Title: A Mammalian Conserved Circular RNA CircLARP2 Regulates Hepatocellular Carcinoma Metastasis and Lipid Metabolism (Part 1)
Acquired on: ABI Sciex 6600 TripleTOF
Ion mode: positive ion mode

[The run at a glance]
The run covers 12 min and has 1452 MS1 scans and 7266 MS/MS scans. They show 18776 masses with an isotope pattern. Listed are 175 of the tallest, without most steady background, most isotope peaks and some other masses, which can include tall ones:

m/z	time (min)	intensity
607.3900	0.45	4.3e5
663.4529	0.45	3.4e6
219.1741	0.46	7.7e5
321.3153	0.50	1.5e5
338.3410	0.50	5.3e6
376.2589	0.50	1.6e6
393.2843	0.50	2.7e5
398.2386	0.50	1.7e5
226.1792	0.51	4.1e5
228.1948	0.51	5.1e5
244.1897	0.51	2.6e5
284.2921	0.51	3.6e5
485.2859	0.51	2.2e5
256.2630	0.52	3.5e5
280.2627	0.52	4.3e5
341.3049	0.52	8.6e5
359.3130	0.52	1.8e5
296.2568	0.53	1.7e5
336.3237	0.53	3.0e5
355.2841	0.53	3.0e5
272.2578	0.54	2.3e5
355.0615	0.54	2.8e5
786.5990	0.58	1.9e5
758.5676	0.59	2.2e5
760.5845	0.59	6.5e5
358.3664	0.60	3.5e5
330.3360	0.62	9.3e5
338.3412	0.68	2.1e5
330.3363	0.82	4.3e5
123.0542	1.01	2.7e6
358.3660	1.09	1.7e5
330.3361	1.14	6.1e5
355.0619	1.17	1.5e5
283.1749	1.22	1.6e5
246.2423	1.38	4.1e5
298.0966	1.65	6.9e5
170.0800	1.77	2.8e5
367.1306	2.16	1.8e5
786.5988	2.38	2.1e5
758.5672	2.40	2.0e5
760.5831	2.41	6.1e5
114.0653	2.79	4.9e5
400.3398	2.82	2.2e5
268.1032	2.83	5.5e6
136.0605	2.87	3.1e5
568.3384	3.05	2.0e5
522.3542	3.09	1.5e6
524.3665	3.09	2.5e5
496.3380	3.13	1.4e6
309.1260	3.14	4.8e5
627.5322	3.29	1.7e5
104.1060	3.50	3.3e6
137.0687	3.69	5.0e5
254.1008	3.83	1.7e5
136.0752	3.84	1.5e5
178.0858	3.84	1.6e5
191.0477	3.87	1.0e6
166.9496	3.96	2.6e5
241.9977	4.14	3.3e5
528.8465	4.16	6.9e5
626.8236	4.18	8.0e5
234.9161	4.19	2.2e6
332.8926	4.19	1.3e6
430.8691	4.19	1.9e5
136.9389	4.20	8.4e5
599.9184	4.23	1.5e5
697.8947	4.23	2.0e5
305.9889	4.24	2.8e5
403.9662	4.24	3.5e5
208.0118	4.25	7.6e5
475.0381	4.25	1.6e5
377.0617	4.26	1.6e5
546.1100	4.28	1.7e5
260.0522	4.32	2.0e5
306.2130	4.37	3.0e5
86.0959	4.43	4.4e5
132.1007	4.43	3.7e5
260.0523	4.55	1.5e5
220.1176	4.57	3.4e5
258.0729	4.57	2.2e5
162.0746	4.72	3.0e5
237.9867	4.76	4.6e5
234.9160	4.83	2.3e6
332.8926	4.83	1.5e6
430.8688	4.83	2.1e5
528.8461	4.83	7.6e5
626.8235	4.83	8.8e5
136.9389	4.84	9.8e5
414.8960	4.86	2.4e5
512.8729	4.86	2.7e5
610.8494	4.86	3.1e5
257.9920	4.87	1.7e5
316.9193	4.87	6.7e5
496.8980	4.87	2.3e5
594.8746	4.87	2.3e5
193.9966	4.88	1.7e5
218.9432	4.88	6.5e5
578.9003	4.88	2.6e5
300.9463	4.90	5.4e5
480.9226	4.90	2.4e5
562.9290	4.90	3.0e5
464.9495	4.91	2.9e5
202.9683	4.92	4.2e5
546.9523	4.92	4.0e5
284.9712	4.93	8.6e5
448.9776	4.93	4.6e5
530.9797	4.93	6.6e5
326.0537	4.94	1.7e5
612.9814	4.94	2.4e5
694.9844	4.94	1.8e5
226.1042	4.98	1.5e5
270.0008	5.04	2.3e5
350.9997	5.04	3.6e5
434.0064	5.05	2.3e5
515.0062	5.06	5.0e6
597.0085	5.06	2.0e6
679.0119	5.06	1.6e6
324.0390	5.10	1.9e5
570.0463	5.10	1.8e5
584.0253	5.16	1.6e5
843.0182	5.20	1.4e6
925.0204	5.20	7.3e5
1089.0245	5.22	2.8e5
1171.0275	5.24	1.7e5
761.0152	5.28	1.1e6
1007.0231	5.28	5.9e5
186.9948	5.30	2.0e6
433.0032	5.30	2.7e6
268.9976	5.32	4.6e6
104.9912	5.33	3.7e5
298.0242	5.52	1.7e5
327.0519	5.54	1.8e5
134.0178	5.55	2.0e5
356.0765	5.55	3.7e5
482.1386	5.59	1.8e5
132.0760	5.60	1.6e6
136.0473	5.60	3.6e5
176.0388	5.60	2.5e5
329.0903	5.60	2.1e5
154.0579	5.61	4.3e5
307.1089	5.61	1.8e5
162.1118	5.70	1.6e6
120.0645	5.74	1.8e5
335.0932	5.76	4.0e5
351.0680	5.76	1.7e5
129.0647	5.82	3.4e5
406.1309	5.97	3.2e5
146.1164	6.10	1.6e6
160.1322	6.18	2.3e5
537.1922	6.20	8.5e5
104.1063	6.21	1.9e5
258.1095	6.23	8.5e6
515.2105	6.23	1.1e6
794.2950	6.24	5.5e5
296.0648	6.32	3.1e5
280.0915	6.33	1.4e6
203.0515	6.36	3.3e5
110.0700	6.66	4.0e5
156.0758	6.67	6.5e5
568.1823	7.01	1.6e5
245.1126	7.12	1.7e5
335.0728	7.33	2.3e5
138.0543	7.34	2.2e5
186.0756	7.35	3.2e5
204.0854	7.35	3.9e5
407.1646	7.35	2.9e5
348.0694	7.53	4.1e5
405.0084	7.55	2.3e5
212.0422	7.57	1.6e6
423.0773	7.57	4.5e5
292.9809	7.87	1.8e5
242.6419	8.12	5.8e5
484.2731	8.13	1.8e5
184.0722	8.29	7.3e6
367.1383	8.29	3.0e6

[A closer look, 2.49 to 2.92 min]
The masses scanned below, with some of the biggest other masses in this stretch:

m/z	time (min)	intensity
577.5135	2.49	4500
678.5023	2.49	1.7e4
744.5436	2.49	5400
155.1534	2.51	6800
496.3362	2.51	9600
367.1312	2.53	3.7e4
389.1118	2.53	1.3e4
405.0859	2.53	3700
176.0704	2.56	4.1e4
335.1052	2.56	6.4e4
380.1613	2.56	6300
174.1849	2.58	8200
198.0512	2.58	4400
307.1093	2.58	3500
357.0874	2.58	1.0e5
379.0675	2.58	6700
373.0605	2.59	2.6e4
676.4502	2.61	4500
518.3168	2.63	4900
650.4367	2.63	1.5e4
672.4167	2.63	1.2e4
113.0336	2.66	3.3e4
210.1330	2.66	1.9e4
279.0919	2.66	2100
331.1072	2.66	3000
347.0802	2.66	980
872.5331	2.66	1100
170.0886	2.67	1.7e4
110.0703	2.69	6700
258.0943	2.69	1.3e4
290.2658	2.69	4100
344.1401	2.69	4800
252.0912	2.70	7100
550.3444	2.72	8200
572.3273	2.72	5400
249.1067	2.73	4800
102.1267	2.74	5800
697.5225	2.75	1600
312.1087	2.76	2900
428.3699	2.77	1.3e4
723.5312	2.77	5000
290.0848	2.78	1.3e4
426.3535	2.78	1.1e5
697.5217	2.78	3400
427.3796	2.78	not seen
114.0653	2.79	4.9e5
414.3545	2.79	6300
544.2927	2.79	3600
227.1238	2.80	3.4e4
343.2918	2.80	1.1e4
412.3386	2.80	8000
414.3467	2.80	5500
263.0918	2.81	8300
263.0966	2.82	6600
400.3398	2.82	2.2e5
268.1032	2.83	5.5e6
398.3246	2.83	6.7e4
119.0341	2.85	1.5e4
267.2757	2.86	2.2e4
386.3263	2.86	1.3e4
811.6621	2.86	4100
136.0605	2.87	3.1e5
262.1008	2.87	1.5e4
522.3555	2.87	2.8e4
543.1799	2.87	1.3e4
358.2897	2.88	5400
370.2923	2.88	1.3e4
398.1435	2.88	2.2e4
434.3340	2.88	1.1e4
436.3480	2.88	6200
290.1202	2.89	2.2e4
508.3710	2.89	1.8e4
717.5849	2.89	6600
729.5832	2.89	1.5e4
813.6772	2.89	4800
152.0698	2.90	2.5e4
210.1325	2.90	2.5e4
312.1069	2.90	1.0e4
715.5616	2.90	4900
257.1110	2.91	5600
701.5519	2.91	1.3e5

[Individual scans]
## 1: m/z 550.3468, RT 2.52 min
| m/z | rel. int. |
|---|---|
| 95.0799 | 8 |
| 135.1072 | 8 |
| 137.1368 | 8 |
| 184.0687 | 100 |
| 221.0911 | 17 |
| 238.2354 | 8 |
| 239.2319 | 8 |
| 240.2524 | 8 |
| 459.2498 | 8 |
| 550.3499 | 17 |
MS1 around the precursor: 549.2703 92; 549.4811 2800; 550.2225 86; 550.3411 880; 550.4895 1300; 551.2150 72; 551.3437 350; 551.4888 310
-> Ion formula probably C27H53NO8P+. Another ion of the same compound would help confirm this.

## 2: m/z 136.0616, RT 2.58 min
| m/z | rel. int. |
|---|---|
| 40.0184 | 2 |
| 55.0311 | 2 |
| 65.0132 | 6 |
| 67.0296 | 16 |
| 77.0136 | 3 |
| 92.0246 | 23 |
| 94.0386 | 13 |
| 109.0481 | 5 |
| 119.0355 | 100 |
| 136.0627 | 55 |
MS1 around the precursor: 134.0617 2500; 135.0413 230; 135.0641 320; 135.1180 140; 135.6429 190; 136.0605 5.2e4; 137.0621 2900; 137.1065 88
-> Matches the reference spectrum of Adenine. Formula C5H5N5, ion [M+H]+, structure Nc1ncnc2[nH]cnc12. Isomers are not excluded.
Assigned peaks: 40.0184: C2H2N+ (C3H4N4 lost); 65.0132: C3HN2+ (C2H5N3 lost); 67.0296: C3H3N2+ (C2H3N3 lost); 77.0136: C4HN2+ (CH5N3 lost); 92.0246: C4H2N3+ (CH4N2 lost); 94.0386: C4H4N3+ (CH2N2 lost); 119.0355: C5H3N4+ (NH3 lost); 136.0627: precursor

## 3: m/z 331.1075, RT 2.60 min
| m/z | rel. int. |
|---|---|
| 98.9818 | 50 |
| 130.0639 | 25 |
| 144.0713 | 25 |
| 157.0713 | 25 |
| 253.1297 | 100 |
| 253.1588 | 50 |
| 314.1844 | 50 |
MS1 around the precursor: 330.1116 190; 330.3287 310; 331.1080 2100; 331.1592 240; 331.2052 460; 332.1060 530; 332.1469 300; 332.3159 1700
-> Tentatively benzylpenilloic acid, CC1(C)SC(CNC(=O)Cc2ccccc2)NC1C(=O)O (C15H20N2O3S, [M+Na]+). Another ion of the same compound would help confirm this.
Assigned peaks: 253.1297: C14H18N2NaO+ (CH2O2S lost)

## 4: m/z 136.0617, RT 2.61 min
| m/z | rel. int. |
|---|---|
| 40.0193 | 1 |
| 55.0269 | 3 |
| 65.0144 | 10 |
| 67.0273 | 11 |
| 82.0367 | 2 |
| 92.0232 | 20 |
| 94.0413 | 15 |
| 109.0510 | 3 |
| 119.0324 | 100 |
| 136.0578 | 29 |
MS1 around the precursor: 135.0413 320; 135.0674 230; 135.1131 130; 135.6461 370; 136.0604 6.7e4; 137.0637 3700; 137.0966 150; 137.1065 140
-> [M+H]+, C5H5N5, Nc1ncnc2[nH]cnc12, Adenine [level 2].
Assigned peaks: 65.0144: C3HN2+ (C2H5N3 lost); 92.0232: C4H2N3+ (CH4N2 lost); 94.0413: C4H4N3+ (CH2N2 lost); 109.0510: C4H5N4+ (HCN lost)

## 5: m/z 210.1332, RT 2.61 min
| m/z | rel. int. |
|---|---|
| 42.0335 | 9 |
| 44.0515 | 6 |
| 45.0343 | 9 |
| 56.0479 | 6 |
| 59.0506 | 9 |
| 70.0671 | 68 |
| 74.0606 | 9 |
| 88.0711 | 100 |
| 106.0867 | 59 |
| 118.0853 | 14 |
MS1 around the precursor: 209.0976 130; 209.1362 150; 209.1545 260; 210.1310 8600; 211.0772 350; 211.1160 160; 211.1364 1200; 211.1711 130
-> Ion formula probably C8H20NO5+. This scan alone may not settle the call. Some main peaks are unassigned, so the spectrum may be mixed.

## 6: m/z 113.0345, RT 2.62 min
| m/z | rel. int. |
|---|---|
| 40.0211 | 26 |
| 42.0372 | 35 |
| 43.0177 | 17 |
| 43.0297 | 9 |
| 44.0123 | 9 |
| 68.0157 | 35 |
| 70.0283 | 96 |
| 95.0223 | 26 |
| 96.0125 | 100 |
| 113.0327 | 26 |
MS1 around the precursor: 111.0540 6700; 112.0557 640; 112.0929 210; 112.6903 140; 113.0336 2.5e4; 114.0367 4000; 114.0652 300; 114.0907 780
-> [M+H]+ of Uracil (C4H4N2O2); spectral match. Oc1ccnc(O)n1.
Assigned peaks: 43.0177: C2H3O+ (C2H2N2O lost); 44.0123: CH2NO+ (C3H3NO lost); 70.0283: C3H4NO+ (HNCO lost)

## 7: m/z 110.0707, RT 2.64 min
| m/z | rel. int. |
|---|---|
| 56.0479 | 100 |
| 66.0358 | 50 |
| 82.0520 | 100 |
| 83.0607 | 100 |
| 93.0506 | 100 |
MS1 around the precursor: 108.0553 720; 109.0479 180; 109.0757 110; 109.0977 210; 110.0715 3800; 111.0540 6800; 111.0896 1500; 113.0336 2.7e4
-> Ion C5H8N3+, likely [M+H]+ of C5H7N3; structure open. This scan alone may not settle the call.
Chance of each structure for C5H7N3 [M+H]+: 3,4-diaminopyridine, N=c1cc[nH]cc1N: 0.31; 4-ethylidene-1H-1,3,5-triazine, CC=C1N=CNC=N1: 0.03; something else: 0.66
Assigned peaks: 56.0479: C3H6N+ (C2H2N2 lost); 83.0607: C4H7N2+ (HCN lost)

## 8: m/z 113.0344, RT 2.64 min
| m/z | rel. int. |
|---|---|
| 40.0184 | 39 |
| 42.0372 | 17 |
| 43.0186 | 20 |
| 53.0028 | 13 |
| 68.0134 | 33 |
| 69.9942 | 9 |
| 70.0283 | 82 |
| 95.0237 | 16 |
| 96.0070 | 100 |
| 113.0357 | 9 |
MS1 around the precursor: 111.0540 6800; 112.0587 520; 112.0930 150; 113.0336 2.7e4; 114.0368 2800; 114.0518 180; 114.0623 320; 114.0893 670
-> Level 2: Uracil | C4H4N2O2 | [M+H]+ | Oc1ccnc(O)n1 No standard was run, so an isomer is possible.
Assigned peaks: 40.0184: C2H2N+ (C2H3NO2 lost); 43.0186: C2H3O+ (C2H2N2O lost); 53.0028: C3HO+ (CH4N2O lost); 68.0134: C3H2NO+ (CH3NO lost); 70.0283: C3H4NO+ (HNCO lost); 95.0237: C4H3N2O+ (H2O lost); 96.0070: C4H2NO2+ (NH3 lost); 113.0357: precursor

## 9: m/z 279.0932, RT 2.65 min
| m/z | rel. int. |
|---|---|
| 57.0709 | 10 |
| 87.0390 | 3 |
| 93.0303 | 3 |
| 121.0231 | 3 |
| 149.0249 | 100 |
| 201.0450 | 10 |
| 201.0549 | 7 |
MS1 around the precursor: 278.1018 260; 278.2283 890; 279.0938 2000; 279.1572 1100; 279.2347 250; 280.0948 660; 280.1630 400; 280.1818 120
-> Ion formula C18H16OP+; adduct and structure open. Some main peaks are unassigned, so the spectrum may be mixed.

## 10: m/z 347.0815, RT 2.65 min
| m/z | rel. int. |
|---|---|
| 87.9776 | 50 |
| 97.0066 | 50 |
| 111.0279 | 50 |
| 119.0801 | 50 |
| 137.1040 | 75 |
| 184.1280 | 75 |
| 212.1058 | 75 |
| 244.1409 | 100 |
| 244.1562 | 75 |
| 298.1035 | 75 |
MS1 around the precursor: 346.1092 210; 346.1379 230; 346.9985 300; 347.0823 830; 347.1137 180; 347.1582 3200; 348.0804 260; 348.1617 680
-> Appears at about the same time as scan 3, and the two masses fit one molecule, C15H20N2O3S, as [M+Na]+ there and [M+K]+ here. From this scan alone: Ion formula probably C19H17NaO3P+. Another ion of the same compound would help confirm this. Some main peaks are unassigned, so the spectrum may be mixed. The spectrum may be mixed.

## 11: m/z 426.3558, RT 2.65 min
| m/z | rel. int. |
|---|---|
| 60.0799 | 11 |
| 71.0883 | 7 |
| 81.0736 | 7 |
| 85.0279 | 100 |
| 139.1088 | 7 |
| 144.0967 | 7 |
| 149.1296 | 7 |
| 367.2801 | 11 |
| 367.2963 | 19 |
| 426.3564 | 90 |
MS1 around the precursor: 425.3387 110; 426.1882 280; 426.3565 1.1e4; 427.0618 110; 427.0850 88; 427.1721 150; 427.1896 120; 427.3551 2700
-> [M+H]+ of CAR 18:1, C25H47NO4 (rule-based lipid annotation). Double-bond position and branching are not determined.
Assigned peaks: 60.0799: C3H10N+; 85.0279: C4H5O2+; 426.3564: precursor

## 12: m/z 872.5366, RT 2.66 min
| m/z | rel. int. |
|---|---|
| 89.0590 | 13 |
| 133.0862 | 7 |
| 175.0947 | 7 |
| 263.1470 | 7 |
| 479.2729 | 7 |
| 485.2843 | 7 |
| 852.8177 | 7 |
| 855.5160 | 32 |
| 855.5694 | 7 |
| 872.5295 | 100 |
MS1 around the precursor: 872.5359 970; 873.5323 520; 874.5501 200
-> Losses from the precursor: NH3 to 855.5160. Small ions: 89.0590 C4H9O2+. Possible markers: 89.0590 (polyethylene glycol unit).

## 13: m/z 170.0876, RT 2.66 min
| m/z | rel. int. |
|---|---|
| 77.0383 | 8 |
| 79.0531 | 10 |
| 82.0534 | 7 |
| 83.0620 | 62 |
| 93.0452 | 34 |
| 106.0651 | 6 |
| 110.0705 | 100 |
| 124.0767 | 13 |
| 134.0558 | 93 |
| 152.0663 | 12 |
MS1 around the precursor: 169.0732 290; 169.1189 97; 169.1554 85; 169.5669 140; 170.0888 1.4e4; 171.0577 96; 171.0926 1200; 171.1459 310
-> Not annotated.

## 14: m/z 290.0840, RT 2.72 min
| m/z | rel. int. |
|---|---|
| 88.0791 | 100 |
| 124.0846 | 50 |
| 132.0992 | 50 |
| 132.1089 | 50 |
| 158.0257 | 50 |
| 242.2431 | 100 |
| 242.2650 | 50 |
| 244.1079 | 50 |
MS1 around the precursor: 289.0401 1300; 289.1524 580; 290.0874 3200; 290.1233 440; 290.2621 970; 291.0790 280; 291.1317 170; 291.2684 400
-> Ion formula C10H13N5NaO4+; adduct and structure open. Another ion of the same compound would help confirm this.

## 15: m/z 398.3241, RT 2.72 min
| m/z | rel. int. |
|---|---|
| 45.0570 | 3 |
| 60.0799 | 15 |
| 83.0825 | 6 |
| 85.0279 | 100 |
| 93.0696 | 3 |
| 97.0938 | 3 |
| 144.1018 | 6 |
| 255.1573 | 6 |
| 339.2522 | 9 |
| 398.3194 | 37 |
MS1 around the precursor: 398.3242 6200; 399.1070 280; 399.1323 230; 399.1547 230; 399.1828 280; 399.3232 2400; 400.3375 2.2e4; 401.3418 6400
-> Lipid: CAR 16:1 (C23H43NO4, [M+H]+).
Assigned peaks: 60.0799: C3H10N+; 85.0279: C4H5O2+; 144.1018: C7H14NO2+; 255.1573: C14H23O4+ (C9H21N lost); 339.2522: C20H35O4+ (C3H9N lost)

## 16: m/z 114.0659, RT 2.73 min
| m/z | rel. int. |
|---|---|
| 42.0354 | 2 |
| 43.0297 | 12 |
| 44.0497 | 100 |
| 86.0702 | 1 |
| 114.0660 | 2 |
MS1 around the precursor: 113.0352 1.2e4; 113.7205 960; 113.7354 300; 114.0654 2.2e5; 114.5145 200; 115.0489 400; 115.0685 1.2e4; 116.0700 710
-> Ion formula C4H8N3O+; adduct and structure open. May be an in-source fragment.
Assigned peaks: 44.0497: C2H6N+ (C2H2N2O lost); 114.0660: precursor

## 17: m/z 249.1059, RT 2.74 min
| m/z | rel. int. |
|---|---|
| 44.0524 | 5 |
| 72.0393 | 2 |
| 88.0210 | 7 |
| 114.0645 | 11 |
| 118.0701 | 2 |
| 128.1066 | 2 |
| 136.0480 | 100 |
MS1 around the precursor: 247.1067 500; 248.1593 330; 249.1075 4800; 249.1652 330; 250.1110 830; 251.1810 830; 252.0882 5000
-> Ion formula C8H14N6NaO2+; adduct and structure open. Another ion of the same compound would help confirm this.
Assigned peaks: 136.0480: C4H7N3NaO+ (C4H7N3O lost)

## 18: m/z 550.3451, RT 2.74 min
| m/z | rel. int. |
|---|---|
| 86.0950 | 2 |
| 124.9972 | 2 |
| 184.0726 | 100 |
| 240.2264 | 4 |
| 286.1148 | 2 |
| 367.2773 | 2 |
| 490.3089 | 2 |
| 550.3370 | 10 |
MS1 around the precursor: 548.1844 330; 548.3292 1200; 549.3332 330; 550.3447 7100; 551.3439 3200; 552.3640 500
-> Ion formula C27H53NO8P+; adduct and structure open.
Chance of each structure for C27H53NO8P [M+H]+: CCCCCCCCC=CCCCCCCCC(=O)OC(COC=O)COP(=O)(O)OCC[N+](C)(C)C: 0.07; CCCCCCCCC=CCCCCCCCC(=O)OCC(COP(=O)(O)OCC[N+](C)(C)C)OC=O: 0.06; something else: 0.87
Assigned peaks: 184.0726: C5H15NO4P+

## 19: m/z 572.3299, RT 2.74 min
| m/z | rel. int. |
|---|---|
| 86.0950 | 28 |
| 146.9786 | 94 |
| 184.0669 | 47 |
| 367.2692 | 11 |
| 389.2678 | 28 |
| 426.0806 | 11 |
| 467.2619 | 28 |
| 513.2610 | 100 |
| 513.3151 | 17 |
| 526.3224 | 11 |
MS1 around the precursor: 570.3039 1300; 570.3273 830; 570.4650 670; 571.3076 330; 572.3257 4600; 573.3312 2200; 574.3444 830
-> Losses from the precursor: CH2O2 to 526.3224, C3H9N to 513.2610. Small ions: 86.0950 C5H12N+. Possible markers: 86.0950 (leucine or isoleucine immonium).

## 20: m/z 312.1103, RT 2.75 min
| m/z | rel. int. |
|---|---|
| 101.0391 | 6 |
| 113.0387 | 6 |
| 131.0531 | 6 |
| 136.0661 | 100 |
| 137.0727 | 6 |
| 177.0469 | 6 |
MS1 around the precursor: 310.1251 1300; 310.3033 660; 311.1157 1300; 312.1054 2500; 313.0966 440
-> Small ions: 113.0387 C9H5+, 101.0391 C8H5+.

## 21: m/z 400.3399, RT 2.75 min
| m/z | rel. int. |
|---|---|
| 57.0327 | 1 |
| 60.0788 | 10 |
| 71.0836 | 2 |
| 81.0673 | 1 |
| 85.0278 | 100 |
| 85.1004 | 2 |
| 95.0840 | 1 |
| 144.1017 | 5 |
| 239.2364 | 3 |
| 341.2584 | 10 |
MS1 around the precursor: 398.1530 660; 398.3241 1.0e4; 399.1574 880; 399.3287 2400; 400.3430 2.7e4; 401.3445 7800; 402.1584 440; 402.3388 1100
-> Ion formula C23H46NO4+; adduct and structure open. Class: Fatty Acyls.
Assigned peaks: 85.0278: C4H5O2+; 144.1017: C7H14NO2+

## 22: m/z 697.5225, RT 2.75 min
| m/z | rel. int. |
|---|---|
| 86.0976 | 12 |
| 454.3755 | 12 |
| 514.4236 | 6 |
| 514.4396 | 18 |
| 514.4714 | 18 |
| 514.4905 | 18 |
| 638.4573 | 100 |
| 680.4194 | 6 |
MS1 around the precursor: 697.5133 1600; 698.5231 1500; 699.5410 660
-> Likely the lipid SM 32:1;O2 (C37H75N2O6P, [M+Na]+). This scan alone may not settle the call.
Assigned peaks: 86.0976: C5H12N+; 514.4905: C33H65NNaO+ (C4H10NO5P lost); 638.4573: C34H66NNaO6P+ (C3H9N lost)

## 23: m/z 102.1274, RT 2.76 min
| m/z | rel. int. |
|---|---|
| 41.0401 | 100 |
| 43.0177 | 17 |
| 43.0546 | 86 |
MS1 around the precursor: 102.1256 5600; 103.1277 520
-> Ion formula C6H16N+; adduct and structure open. Class: Organonitrogen compounds.
Assigned peaks: 41.0401: C3H5+; 43.0546: C3H7+ (C3H9N lost)

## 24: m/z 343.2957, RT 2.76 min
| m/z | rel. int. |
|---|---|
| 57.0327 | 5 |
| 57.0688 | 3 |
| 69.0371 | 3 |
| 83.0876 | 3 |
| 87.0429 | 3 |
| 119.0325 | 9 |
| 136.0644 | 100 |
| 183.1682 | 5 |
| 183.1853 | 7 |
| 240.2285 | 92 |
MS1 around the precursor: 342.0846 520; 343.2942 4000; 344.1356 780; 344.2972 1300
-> Ion formula probably C19H39N2O3+.

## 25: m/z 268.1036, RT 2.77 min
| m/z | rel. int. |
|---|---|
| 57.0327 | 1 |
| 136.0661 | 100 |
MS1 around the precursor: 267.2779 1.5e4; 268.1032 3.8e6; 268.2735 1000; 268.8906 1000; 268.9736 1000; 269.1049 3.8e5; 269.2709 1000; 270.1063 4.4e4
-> Ion formula C10H14N5O4+; adduct and structure open. This scan alone may not settle the call. Some main peaks are unassigned, so the spectrum may be mixed.

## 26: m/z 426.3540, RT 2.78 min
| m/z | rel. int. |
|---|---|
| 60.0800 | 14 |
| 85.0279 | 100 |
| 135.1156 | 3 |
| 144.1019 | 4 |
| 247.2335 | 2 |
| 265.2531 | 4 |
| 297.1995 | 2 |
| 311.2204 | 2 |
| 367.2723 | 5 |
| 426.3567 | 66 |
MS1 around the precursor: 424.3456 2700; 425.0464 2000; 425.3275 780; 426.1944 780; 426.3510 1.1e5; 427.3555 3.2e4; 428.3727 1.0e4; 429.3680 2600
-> Ion formula C25H48NO4+; adduct and structure open.
Assigned peaks: 60.0800: C3H10N+; 85.0279: C4H5O2+; 144.1019: C7H14NO2+; 426.3567: precursor

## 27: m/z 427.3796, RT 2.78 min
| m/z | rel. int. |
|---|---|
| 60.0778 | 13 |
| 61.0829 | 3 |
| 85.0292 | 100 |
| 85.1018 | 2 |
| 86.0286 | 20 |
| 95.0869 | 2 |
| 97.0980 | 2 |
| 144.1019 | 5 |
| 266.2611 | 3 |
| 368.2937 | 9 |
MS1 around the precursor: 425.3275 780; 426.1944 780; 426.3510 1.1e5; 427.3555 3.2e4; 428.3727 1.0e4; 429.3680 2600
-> Small ions: 85.0292 C4H5O2+. Formula candidates: C26H51O4+, score 0.35.

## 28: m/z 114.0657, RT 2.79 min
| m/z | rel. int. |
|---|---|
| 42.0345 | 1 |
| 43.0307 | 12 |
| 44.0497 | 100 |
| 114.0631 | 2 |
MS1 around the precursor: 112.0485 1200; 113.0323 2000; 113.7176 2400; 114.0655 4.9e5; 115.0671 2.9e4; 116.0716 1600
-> Ion formula C4H8N3O+; adduct and structure open. May be an in-source fragment.
Assigned peaks: 44.0497: C2H6N+ (C2H2N2O lost)

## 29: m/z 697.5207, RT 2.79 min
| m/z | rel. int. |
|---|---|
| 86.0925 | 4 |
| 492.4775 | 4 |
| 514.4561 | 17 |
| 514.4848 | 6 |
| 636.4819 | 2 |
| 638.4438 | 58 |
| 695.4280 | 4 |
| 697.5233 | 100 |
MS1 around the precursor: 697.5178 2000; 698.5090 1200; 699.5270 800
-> Ion formula C37H75N2NaO6P+; adduct and structure open.

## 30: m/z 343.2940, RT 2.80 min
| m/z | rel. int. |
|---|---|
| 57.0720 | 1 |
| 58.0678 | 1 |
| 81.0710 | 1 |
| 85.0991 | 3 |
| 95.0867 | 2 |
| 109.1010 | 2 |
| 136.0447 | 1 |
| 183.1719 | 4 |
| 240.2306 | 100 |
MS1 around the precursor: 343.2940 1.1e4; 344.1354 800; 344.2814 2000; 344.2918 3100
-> [M+H]+ of Lauramidopropyl betaine (C19H38N2O3); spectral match. CCCCCCCCCCCC(=O)NCCC[N+](C)(C)CC(=O)[O-] The spectrum does not place double bonds or branches.
Assigned peaks: 81.0710: C6H9+; 95.0867: C7H11+; 109.1010: C8H13+; 240.2306: C15H30NO+ (C4H9NO2 lost)

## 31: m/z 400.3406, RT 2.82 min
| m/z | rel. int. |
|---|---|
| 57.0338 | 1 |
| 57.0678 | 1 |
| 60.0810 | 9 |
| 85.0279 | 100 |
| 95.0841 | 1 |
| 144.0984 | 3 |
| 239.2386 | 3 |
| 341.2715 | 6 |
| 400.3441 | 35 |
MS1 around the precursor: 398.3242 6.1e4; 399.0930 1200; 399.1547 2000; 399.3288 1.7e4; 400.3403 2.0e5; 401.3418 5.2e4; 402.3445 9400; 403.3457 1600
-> Ion formula C23H46NO4+; adduct and structure open.
Assigned peaks: 60.0810: C3H10N+; 85.0279: C4H5O2+; 341.2715: C20H37O4+ (C3H9N lost); 400.3441: precursor

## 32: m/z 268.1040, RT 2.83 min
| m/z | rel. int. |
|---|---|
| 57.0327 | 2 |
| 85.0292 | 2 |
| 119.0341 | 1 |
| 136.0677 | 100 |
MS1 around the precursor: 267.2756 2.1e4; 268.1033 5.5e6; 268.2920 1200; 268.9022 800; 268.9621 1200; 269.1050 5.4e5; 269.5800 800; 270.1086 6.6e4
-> Ion formula C10H14N5O4+; adduct and structure open. This scan alone may not settle the call. Some main peaks are unassigned, so the spectrum may be mixed.

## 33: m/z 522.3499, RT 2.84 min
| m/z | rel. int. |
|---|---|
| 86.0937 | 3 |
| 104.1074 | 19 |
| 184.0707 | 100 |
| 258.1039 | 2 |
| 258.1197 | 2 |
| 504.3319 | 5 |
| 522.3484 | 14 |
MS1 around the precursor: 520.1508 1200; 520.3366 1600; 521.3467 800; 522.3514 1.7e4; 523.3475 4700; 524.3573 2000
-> Ion formula probably C26H53NO7P+. This scan alone may not settle the call.

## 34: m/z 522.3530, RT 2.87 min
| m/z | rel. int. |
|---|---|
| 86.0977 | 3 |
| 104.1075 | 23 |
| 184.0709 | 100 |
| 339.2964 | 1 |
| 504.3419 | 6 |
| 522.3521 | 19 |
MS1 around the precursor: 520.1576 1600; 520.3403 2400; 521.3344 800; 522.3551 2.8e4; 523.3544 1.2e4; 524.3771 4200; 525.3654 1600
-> lysophosphatidylcholine; LPC 18:1; C26H52NO7P; [M+H]+. The chain is known only by its carbons and double bonds.
Assigned peaks: 104.1075: C5H14NO+; 504.3419: C26H51NO6P+ (H2O lost); 522.3521: precursor

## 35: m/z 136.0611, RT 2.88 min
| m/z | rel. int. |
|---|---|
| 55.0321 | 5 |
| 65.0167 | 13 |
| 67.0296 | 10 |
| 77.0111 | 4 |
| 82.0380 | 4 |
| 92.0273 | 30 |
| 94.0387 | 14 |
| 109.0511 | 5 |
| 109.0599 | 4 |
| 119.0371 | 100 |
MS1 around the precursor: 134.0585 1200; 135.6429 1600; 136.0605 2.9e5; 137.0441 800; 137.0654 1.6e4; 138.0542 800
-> Ion formula probably C5H6N5+. This spectrum alone may not be enough to confirm it.

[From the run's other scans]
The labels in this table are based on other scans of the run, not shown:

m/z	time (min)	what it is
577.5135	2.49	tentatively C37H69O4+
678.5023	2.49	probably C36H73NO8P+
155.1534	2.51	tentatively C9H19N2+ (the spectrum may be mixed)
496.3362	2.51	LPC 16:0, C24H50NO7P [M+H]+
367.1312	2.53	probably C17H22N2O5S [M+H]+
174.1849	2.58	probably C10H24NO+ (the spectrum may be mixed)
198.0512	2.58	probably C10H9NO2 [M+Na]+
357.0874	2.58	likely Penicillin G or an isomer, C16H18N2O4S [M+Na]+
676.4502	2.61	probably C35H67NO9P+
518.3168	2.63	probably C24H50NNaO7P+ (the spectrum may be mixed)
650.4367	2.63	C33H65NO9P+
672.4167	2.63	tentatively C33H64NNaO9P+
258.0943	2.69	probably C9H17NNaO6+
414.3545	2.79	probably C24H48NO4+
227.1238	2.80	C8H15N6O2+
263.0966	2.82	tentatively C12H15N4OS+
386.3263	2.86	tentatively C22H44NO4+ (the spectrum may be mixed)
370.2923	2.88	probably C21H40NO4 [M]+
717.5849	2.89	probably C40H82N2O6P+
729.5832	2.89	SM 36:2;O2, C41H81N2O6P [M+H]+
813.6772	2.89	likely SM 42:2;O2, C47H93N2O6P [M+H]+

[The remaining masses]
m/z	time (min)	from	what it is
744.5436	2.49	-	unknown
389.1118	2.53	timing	probably [M+Na]+ of the molecule that gives 367.1312 (C17H22N2O5S)
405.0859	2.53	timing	probably [M+K]+ of the molecule that gives 367.1312 (C17H22N2O5S)
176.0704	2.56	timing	probably [M+H]+ of the molecule that gives 198.0512 (C10H9NO2)
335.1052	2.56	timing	probably [M+H]+ of the molecule that gives 357.0874 (likely Penicillin G or an isomer)
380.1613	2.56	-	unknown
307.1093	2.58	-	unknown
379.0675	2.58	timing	probably [M+2Na-H]+ of the molecule that gives 357.0874 (likely Penicillin G or an isomer)
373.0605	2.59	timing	probably [M+K]+ of the molecule that gives 357.0874 (likely Penicillin G or an isomer)
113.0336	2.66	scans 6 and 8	putatively Uracil, C4H4N2O2 [M+H]+
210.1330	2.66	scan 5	tentatively C8H20NO5+ (the spectrum may be mixed)
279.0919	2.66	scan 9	probably C18H16OP+ (the spectrum may be mixed)
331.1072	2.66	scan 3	tentatively benzylpenilloic acid, C15H20N2O3S [M+Na]+
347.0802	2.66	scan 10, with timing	tentatively C19H17NaO3P+ (the spectrum may be mixed), though it may just be [M+K]+ of the molecule that gives 331.1072 (tentatively benzylpenilloic acid)
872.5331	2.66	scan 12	unknown
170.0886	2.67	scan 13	unknown
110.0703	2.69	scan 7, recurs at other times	probably C5H7N3 [M+H]+ (perhaps background, or a peak's tail)
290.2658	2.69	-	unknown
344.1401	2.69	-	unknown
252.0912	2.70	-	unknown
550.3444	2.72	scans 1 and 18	tentatively C27H53NO8P+
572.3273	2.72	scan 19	unknown
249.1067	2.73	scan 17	probably C8H14N6NaO2+
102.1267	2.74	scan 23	C6H16N+
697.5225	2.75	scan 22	likely SM 32:1;O2, C37H75N2O6P [M+Na]+
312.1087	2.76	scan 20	unknown
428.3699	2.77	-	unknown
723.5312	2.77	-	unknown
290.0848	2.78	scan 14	probably C10H13N5NaO4+
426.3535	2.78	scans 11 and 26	CAR 18:1, C25H47NO4 [M+H]+
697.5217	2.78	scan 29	probably C37H75N2NaO6P+
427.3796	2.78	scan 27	unknown
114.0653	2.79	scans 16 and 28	C4H8N3O+
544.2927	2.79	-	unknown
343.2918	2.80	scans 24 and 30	putatively Lauramidopropyl betaine or an isomer, C19H38N2O3 [M+H]+, usually a lab contaminant
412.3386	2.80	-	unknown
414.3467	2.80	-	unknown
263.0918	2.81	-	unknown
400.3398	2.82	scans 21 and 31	C23H46NO4+
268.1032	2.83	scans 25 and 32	probably C10H14N5O4+ (the spectrum may be mixed)
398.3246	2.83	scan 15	CAR 16:1, C23H43NO4 [M+H]+
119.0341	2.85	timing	probably [M+H-NH3]+ of the molecule that gives 136.0605 (putatively Adenine)
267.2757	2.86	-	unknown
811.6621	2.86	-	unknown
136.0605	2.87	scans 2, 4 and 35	putatively Adenine, C5H5N5 [M+H]+
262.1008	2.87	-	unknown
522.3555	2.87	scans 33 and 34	LPC 18:1, C26H52NO7P [M+H]+
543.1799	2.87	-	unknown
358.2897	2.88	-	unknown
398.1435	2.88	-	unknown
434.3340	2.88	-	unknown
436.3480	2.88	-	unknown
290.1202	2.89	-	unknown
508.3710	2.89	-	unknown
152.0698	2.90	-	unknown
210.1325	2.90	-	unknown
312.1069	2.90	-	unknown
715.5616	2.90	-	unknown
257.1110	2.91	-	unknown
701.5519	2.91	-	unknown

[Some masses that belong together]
- At 2.53 min, 3 masses probably come from one molecule, C17H22N2O5S: 367.1312 [M+H]+, 389.1118 [M+Na]+ and 405.0859 [M+K]+.
- At 2.58 min, 4 masses probably come from one molecule, likely Penicillin G or an isomer (C16H18N2O4S): 357.0874 [M+Na]+, 335.1052 [M+H]+, 373.0605 [M+K]+ and 379.0675 [M+2Na-H]+.
- At 2.58 min, 2 masses probably come from one molecule, C10H9NO2: 198.0512 [M+Na]+ and 176.0704 [M+H]+.
- At 2.87 min, 2 masses probably come from one molecule, putatively Adenine (C5H5N5): 136.0605 [M+H]+ and 119.0341 [M+H-NH3]+.